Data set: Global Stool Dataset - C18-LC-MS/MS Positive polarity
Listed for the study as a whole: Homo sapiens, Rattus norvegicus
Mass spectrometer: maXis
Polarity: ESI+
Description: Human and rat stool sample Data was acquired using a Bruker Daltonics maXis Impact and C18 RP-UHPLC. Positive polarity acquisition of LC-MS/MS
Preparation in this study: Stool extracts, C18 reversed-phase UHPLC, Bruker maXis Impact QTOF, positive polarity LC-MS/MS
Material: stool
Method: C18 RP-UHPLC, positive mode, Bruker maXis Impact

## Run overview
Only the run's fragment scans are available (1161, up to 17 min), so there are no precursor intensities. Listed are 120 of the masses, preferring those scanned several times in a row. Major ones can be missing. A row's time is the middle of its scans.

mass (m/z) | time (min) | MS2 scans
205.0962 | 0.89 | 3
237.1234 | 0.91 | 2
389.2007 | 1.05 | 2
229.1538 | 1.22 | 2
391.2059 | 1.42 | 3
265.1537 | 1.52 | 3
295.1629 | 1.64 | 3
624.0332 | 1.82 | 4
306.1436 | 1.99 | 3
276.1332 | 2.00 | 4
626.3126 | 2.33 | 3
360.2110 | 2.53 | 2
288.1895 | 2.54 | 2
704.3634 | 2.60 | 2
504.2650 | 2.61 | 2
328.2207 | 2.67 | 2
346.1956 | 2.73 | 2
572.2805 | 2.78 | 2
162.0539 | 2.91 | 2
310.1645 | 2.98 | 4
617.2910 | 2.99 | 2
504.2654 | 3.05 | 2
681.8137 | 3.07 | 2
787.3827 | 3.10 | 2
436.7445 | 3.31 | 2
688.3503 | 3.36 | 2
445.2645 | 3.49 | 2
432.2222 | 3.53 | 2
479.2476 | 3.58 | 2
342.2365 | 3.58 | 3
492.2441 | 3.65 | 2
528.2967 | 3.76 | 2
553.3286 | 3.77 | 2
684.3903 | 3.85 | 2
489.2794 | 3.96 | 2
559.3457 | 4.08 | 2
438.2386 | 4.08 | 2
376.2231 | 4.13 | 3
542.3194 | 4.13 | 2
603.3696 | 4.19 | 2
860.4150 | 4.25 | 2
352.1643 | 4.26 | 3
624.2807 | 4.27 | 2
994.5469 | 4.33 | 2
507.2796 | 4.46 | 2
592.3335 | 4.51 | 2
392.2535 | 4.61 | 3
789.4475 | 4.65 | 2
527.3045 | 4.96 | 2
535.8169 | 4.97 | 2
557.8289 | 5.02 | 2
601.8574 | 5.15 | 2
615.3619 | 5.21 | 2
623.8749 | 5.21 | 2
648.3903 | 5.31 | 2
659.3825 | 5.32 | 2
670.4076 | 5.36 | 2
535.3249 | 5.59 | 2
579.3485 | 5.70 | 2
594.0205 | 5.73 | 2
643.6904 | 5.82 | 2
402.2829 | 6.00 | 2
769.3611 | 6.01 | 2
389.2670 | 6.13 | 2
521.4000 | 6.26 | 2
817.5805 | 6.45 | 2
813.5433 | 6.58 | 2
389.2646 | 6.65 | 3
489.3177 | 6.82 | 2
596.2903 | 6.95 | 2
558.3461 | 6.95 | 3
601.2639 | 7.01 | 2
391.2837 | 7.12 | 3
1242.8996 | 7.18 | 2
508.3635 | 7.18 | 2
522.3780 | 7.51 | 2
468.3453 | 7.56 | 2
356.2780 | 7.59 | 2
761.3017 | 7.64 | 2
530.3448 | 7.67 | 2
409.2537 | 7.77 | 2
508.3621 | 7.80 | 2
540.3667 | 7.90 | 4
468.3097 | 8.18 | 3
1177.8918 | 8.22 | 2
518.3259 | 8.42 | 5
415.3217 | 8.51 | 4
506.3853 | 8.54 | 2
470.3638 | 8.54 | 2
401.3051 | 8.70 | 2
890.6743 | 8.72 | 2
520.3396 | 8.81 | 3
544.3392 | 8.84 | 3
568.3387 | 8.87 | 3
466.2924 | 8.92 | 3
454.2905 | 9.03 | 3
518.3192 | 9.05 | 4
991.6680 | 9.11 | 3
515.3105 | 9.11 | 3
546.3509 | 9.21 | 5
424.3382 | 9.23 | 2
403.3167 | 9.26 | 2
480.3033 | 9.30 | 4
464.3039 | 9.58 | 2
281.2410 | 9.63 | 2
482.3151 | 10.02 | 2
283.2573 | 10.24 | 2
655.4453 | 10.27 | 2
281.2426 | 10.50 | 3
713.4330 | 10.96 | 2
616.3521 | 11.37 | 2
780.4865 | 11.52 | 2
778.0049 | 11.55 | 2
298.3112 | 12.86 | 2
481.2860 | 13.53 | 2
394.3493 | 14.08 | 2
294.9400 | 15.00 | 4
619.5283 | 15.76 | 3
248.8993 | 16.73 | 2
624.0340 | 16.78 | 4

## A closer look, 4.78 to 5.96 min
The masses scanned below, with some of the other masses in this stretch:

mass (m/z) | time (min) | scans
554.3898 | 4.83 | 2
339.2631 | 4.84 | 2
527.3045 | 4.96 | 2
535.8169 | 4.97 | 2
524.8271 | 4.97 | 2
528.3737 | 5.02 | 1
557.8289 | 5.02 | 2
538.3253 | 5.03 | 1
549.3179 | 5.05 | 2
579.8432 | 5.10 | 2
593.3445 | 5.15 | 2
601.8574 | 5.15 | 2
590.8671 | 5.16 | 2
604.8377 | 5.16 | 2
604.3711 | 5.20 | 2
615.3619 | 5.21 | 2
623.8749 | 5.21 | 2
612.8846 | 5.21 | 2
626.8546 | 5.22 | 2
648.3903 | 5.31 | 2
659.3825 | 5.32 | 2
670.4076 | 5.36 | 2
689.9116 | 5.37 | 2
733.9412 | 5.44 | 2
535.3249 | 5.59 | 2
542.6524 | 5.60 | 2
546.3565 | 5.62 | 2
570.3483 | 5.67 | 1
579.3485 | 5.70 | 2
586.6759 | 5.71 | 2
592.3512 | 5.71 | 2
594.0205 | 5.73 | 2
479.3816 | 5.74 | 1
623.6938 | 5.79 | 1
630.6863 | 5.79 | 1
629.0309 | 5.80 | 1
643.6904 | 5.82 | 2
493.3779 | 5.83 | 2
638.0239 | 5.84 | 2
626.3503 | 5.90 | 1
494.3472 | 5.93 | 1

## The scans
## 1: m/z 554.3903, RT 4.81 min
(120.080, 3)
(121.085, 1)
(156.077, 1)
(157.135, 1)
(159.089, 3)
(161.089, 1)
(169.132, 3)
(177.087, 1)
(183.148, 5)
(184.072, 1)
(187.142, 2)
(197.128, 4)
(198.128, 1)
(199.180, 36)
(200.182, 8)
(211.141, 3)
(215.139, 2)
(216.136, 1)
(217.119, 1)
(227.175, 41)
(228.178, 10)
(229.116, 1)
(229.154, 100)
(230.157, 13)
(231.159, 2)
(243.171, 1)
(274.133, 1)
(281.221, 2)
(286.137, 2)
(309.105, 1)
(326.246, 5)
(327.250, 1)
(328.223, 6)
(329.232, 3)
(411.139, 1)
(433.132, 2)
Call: Ion C28H52N5O6+, likely [M+H]+ of C28H51N5O6; structure open. Estimated probability 0.95. Likely class: Polypeptides.
Annotated peaks:
- 328.223 = C16H30N3O4+
- 326.246 = C17H32N3O3+
- 229.154 = C11H21N2O3+
- 227.175 = C12H23N2O2+
- 199.180 = C11H23N2O+
- 183.148 = C10H19N2O+

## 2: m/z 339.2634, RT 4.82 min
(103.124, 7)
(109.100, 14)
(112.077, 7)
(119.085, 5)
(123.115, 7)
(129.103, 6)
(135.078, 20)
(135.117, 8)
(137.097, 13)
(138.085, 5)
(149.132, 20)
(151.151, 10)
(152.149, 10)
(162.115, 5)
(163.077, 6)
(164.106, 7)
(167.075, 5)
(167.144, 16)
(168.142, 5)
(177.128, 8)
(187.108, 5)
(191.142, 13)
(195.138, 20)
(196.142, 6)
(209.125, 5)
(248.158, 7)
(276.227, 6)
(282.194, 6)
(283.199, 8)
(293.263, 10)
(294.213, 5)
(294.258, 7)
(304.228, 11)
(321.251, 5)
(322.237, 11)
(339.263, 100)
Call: Tentative composition C19H35N2O3+. Estimated probability 0.58.
Annotated peaks:
- 339.263 = precursor
- 322.237 = C19H32NO3+ (loss of NH3)
- 321.251 = C19H33N2O2+ (loss of H2O)
- 304.228 = C19H30NO2+ (loss of H2O + NH3)
- 283.199 = C15H27N2O3+ (loss of C4H8)
- 209.125 = C11H17N2O2+ (loss of C8H18O)
- 195.138 = C12H19O2+ (loss of C7H16N2O)
- 191.142 = C13H19O+ (loss of C6H16N2O2)
- 187.108 = C8H15N2O3+ (loss of C11H20)
- 177.128 = C12H17O+ (loss of C7H18N2O2)
- 167.144 = C11H19O+ (loss of C8H16N2O2)
- 164.106 = C10H14NO+ (loss of C9H21NO2)
- 149.132 = C11H17+ (loss of C8H18N2O3)
- 137.097 = C9H13O+
- 135.117 = C10H15+
- 135.078 = C4H11N2O3+
- 129.103 = C6H13N2O+
- 123.115 = C9H15+
- 119.085 = C9H11+
- 109.100 = C8H13+
- 103.124 = C5H15N2+

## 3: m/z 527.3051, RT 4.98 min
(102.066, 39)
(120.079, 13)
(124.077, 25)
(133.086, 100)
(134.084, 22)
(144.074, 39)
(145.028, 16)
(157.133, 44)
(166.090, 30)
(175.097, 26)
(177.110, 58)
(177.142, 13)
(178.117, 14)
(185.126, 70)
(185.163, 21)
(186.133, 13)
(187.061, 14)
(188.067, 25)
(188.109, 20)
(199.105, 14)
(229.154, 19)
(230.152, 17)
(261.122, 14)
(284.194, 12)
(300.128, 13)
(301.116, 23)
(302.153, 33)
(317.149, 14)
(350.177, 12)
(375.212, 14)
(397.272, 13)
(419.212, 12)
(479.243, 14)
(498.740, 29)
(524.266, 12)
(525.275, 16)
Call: By mass alone: 124.077 C7H10NO+. No confident formula. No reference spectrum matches.

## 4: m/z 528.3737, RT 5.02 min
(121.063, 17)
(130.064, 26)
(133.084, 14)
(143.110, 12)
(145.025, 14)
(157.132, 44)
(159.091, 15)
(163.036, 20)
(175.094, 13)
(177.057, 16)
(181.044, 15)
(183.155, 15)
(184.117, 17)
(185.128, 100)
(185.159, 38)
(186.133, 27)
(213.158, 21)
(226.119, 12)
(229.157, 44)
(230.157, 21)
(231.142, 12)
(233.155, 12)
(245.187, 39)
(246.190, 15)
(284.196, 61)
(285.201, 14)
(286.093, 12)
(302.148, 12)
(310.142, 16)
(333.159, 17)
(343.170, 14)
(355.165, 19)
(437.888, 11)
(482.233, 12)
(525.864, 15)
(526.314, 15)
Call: Ion C26H50N5O6+, likely [M+H]+ of C26H49N5O6; structure open. This scan alone may not settle the call. Estimated probability 0.92.
Annotated peaks:
- 284.196 = C14H26N3O3+
- 233.155 = C15H21O2+
- 231.142 = C9H19N4O3+
- 229.157 = C16H21O+
- 226.119 = C10H16N3O3+
- 213.158 = C11H21N2O2+
- 185.128 = C9H17N2O2+
- 184.117 = C7H14N5O+
- 181.044 = C4H9N2O6+
- 159.091 = C10H11N2+
- 157.132 = C8H17N2O+
- 145.025 = C4H5N2O4+
- 130.064 = C9H8N+

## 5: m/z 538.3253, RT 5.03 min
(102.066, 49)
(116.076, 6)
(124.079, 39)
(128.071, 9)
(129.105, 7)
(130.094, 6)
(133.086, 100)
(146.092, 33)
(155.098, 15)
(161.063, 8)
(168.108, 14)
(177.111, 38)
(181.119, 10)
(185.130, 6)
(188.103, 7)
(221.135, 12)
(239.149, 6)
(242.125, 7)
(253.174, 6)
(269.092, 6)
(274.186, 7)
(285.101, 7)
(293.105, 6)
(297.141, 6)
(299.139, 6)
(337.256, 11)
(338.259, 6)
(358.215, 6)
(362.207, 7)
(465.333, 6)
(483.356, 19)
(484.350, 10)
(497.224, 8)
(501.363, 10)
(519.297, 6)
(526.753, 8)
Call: No confident formula. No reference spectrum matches.

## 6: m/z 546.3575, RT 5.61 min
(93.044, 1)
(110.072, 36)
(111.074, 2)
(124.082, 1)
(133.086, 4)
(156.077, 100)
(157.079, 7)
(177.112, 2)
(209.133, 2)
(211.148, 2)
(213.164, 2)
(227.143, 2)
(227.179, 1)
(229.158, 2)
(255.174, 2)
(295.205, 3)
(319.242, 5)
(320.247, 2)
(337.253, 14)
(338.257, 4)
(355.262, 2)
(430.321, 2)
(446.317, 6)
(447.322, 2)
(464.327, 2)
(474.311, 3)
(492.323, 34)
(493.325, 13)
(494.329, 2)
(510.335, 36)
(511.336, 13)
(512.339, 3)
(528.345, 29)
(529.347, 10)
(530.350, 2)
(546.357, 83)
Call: C30H47N3O6, seen as [M+H]+. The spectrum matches His-CA, CC(CCC(=O)NC(Cc1c[nH]cn1)C(=O)O)C1CCC2C3C(O)CC4CC(O)CCC4(C)C3CC(O)C12C (MSI level 2). Regioisomers cannot be ruled out by MS2.
Annotated peaks:
- 546.357 = precursor
- 528.345 = C30H46N3O5+ (loss of H2O)
- 510.335 = C30H44N3O4+ (loss of 2 H2O)
- 492.323 = C30H42N3O3+ (loss of 3 H2O)
- 474.311 = C30H40N3O2+
- 464.327 = C29H42N3O2+
- 355.262 = C24H35O2+ (loss of C6H13N3O4)
- 337.253 = C24H33O+
- 319.242 = C24H31+
- 295.205 = C21H27O+
- 255.174 = C18H23O+
- 229.158 = C16H21O+
- 227.179 = C17H23+
- 227.143 = C16H19O+
- 213.164 = C16H21+
- 211.148 = C16H19+
- 209.133 = C16H17+
- 110.072 = C5H8N3+ histidine immonium
- 93.044 = C5H5N2+

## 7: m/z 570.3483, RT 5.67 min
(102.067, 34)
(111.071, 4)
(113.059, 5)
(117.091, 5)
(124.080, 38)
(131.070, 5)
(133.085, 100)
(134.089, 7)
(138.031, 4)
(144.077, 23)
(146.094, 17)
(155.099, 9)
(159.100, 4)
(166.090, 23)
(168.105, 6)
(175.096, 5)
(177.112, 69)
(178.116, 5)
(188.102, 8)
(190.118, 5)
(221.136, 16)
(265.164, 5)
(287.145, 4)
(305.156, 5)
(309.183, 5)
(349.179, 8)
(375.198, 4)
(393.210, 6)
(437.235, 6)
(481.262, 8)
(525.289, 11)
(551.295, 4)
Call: Tentative composition C30H49N3NaO6+. This ion alone may not settle the call. Estimated probability 0.58.
Annotated peaks:
- 525.289 = C28H42N2NaO6+ (loss of C2H7N)
- 481.262 = C26H38N2NaO5+ (loss of C4H11NO)
- 437.235 = C24H34N2NaO4+ (loss of C6H15NO2)
- 349.179 = C21H26NaO3+
- 175.096 = C8H15O4+
- 131.070 = C6H11O3+
- 117.091 = C6H13O2+
- 113.059 = C6H9O2+

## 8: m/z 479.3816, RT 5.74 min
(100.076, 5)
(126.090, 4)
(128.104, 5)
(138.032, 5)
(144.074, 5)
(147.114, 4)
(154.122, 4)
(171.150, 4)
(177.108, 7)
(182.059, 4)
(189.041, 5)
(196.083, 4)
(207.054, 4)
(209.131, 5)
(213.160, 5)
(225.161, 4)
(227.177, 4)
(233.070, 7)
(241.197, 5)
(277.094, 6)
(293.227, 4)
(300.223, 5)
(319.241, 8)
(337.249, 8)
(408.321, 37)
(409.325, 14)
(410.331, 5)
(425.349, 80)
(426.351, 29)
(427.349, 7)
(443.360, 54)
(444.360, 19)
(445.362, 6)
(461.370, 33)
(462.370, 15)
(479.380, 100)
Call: Likely Putrescine-CA, CC(CCC(=O)NCCCCN)C1CCC2C3C(O)CC4CC(O)CCC4(C)C3CC(O)C12C or a close isomer (C28H50N2O4, [M+H]+). Estimated probability 0.88. Likely class: Steroids and steroid derivatives.
Chance of each structure for C28H50N2O4 [M+H]+:
- 48% Putrescine-CA, CC(CCC(=O)NCCCCN)C1CCC2C3C(O)CC4CC(O)CCC4(C)C3CC(O)C12C
- 3% CC(CCC(=O)NCCCCN)C1CCC2C3C(O)C(O)C4CC(O)CCC4(C)C3CCC12C (in silico)
- 49% none of these
Annotated peaks:
- 479.380 = precursor
- 461.370 = C28H49N2O3+ (loss of H2O)
- 443.360 = C28H47N2O2+ (loss of 2 H2O)
- 427.349 = C24H47N2O4+ (loss of C4H4)
- 425.349 = C28H45N2O+ (loss of 3 H2O)
- 337.249 = C19H33N2O3+ (loss of C9H18O)
- 241.197 = C18H25+
- 227.177 = C17H23+
- 213.160 = C11H21N2O2+
- 209.131 = C16H17+
- 182.059 = C12H8NO+
- 171.150 = C9H19N2O+
- 154.122 = C9H16NO+
- 147.114 = C6H15N2O2+
- 126.090 = C7H12NO+
- 100.076 = C5H10NO+

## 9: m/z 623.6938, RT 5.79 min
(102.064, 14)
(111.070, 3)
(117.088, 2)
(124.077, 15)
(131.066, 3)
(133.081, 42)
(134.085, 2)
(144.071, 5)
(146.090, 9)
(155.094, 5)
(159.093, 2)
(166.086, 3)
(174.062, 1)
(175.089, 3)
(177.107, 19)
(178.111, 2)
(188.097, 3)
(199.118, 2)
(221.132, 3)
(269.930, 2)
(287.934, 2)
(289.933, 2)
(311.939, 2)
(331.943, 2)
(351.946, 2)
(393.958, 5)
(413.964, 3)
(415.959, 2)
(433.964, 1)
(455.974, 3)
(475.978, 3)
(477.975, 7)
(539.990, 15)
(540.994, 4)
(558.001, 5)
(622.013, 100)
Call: By mass alone: 146.090 C5H12N3O2+, 124.077 C7H10NO+. No confident formula. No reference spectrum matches.

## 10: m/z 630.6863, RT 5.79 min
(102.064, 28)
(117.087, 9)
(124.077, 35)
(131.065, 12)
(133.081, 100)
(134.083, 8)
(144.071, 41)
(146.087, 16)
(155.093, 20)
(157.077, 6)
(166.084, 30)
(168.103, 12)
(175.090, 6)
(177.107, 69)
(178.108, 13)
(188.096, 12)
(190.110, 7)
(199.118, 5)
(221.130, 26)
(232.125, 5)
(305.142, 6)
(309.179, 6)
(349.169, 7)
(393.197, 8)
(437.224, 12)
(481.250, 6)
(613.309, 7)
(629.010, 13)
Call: By mass alone: 124.077 C7H10NO+, 102.064 C3H8N3O+. No confident formula. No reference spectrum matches.

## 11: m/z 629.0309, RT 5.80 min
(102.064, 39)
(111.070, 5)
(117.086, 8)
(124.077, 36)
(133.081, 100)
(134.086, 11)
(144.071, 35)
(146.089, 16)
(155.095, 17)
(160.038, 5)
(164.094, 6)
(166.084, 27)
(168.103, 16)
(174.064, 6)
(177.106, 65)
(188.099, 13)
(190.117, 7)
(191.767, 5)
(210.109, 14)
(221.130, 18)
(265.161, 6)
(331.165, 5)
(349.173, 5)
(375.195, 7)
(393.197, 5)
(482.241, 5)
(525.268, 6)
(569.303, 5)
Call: By mass alone: 124.077 C7H10NO+, 102.064 C3H8N3O+. No confident formula. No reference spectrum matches.

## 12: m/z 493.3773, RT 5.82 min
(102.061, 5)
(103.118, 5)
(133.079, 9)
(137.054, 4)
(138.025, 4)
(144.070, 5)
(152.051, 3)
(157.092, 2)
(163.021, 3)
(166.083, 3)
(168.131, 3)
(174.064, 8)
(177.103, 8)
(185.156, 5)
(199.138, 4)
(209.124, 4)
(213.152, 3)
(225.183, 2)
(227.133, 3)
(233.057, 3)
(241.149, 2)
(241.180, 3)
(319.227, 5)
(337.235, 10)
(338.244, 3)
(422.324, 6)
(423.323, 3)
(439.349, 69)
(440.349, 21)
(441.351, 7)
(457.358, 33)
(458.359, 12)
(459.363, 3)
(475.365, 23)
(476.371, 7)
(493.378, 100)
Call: Mass differences fit H2O to 475.365, 2 H2O to 457.358. No confident formula. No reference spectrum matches.

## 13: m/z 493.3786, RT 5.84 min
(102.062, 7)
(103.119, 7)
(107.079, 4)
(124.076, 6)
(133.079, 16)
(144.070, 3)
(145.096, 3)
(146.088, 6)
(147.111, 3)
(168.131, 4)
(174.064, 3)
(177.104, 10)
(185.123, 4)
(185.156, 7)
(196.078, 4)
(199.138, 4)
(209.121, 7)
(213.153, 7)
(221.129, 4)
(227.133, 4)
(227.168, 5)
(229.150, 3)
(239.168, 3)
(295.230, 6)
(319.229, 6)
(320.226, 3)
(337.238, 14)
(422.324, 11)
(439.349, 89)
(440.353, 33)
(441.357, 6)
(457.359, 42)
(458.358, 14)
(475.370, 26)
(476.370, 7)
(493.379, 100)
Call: Mass differences fit H2O to 475.370, 2 H2O to 457.359. No confident formula. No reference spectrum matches.

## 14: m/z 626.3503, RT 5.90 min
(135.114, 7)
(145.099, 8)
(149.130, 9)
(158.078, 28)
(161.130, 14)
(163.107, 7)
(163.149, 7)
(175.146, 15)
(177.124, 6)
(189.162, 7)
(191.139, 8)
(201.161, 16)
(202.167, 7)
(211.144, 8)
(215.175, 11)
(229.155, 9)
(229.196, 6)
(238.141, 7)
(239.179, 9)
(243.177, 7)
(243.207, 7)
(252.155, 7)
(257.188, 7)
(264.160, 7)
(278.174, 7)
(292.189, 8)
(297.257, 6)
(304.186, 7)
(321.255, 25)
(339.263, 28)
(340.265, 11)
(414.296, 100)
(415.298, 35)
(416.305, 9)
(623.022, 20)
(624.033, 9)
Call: [M+H]+ of C32H51NO11; a weak lead is Glycochenodeoxycholic acid 3-glucuronide, CC(CCC(=O)NCC(=O)O)C1CCC2C3C(O)CC4CC(OC5OC(C(=O)O)C(O)C(O)C5O)CCC4(C)C3CCC12C or something close to it. Estimated probability 0.52. Likely class: Steroids and steroid derivatives.
Chance of each structure for C32H51NO11 [M+H]+:
- 29% Glycochenodeoxycholic acid 3-glucuronide, CC(CCC(=O)NCC(=O)O)C1CCC2C3C(O)CC4CC(OC5OC(C(=O)O)C(O)C(O)C5O)CCC4(C)C3CCC12C
- 5% CC(CCC(=O)NCC(=O)O)C1CCC2C3CCC4CC(OC5OC(C(=O)O)C(O)C(O)C5O)CCC4(C)C3CC(O)C12C (in silico)
- 66% none of these
Annotated peaks:
- 414.296 = C26H40NO3+
- 339.263 = C24H35O+
- 321.255 = C24H33+
- 297.257 = C22H33+
- 292.189 = C17H26NO3+
- 278.174 = C16H24NO3+
- 264.160 = C15H22NO3+
- 257.188 = C18H25O+
- 243.207 = C18H27+
- 239.179 = C18H23+
- 229.196 = C17H25+
- 229.155 = C16H21O+
- 201.161 = C15H21+
- 189.162 = C14H21+
- 175.146 = C13H19+
- 163.149 = C12H19+
- 161.130 = C12H17+
- 149.130 = C11H17+
- 145.099 = C11H13+

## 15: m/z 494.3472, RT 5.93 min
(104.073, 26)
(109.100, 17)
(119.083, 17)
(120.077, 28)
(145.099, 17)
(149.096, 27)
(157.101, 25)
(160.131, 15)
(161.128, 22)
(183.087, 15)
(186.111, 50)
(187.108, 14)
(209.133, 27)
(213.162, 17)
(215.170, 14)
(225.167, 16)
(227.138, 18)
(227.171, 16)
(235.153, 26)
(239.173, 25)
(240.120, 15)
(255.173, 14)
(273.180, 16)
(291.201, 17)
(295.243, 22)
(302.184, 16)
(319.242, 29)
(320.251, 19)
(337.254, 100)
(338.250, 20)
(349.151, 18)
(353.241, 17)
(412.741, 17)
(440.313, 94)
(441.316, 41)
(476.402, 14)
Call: [M+H]+ of C28H47NO6; a weak lead is CCOC(=O)CNC(=O)CCC(C)C1CCC2C3C(O)CC4CC(O)CCC4(C)C3CC(O)C12C or something close to it. Estimated probability 0.50. Likely class: Steroids and steroid derivatives.
Chance of each structure for C28H47NO6 [M+H]+:
- 23% CCOC(=O)CNC(=O)CCC(C)C1CCC2C3C(O)CC4CC(O)CCC4(C)C3CC(O)C12C
- 3% CCC(NC(=O)CCC(C)C1CCC2C3C(O)CC4CC(O)CCC4(C)C3CC(O)C12C)C(=O)O (in silico)
- 3% COC(=O)C(C)NC(=O)CCC(C)C1CCC2C3C(O)CC4CC(O)CCC4(C)C3CC(O)C12C (in silico)
- 71% none of these
Annotated peaks:
- 440.313 = C28H42NO3+ (loss of 3 H2O)
- 338.250 = C16H36NO6+ (loss of C12H12)
- 337.254 = C17H37O6+ (loss of C11H11N)
- 255.173 = C18H23O+
- 240.120 = C12H18NO4+
- 235.153 = C11H23O5+
- 213.162 = C16H21+
- 209.133 = C16H17+
- 186.111 = C9H16NO3+
- 183.087 = C6H15O6+
- 157.101 = C12H13+
- 149.096 = C10H13O+
- 145.099 = C11H13+
- 119.083 = C9H11+
- 109.100 = C8H13+

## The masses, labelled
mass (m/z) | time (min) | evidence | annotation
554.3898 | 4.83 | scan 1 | probably C28H51N5O6 [M+H]+
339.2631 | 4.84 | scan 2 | tentatively C19H35N2O3+
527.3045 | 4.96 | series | likely a PEG-type polymer or detergent, one of a series with steps of C2H4O
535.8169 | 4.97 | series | likely a PEG-type polymer or detergent, one of a series with steps of C2H4O
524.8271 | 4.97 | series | likely a PEG-type polymer or detergent, one of a series with steps of C2H4O
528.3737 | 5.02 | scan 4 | probably C26H49N5O6 [M+H]+
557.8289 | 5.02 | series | likely a PEG-type polymer or detergent, one of a series with steps of C2H4O
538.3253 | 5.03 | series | likely a PEG-type polymer or detergent, one of a series with steps of C2H4O
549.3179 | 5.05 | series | likely a PEG-type polymer or detergent, one of a series with steps of C2H4O
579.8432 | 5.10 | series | likely a PEG-type polymer or detergent, one of a series with steps of C2H4O
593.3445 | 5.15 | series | likely a PEG-type polymer or detergent, one of a series with steps of C2H4O
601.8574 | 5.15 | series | likely a PEG-type polymer or detergent, one of a series with steps of C2H4O
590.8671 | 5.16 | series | likely a PEG-type polymer or detergent, one of a series with steps of C2H4O
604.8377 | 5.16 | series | likely a PEG-type polymer or detergent, one of a series with steps of C2H4O
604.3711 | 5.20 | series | likely a PEG-type polymer or detergent, one of a series with steps of C2H4O
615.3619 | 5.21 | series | likely a PEG-type polymer or detergent, one of a series with steps of C2H4O
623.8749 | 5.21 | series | likely a PEG-type polymer or detergent, one of a series with steps of C2H4O
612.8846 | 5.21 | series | likely a PEG-type polymer or detergent, one of a series with steps of C2H4O
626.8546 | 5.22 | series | likely a PEG-type polymer or detergent, one of a series with steps of C2H4O
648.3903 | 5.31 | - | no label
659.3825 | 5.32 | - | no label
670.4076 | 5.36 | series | likely a PEG-type polymer or detergent, one of a series with steps of C2H4O
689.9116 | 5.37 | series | likely a PEG-type polymer or detergent, one of a series with steps of C2H4O
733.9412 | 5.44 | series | likely a PEG-type polymer or detergent, one of a series with steps of C2H4O
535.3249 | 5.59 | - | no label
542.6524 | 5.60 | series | likely a PEG-type polymer or detergent, one of a series with steps of C2H4O
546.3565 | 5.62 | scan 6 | putatively His-CA, C30H47N3O6 [M+H]+
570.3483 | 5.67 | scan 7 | tentatively C30H49N3NaO6+
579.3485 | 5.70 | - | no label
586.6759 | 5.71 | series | likely a PEG-type polymer or detergent, one of a series with steps of C2H4O
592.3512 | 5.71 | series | likely a PEG-type polymer or detergent, one of a series with steps of C2H4O
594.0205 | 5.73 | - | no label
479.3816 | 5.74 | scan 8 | likely Putrescine-CA or an isomer, C28H50N2O4 [M+H]+
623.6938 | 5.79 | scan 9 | no label
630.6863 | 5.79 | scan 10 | no label
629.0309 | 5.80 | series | likely a PEG-type polymer or detergent, one of a series with steps of C2H4O
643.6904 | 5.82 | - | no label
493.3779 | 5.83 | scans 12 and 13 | no label
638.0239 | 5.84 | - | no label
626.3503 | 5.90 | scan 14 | tentatively Glycochenodeoxycholic acid 3-glucuronide or an isomer, C32H51NO11 [M+H]+
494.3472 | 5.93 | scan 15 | tentatively CCOC(=O)CNC(=O)CCC(C)C1CCC2C3C(O)CC4CC(O)CCC4(C)C3CC(O)C12C or an isomer, C28H47NO6 [M+H]+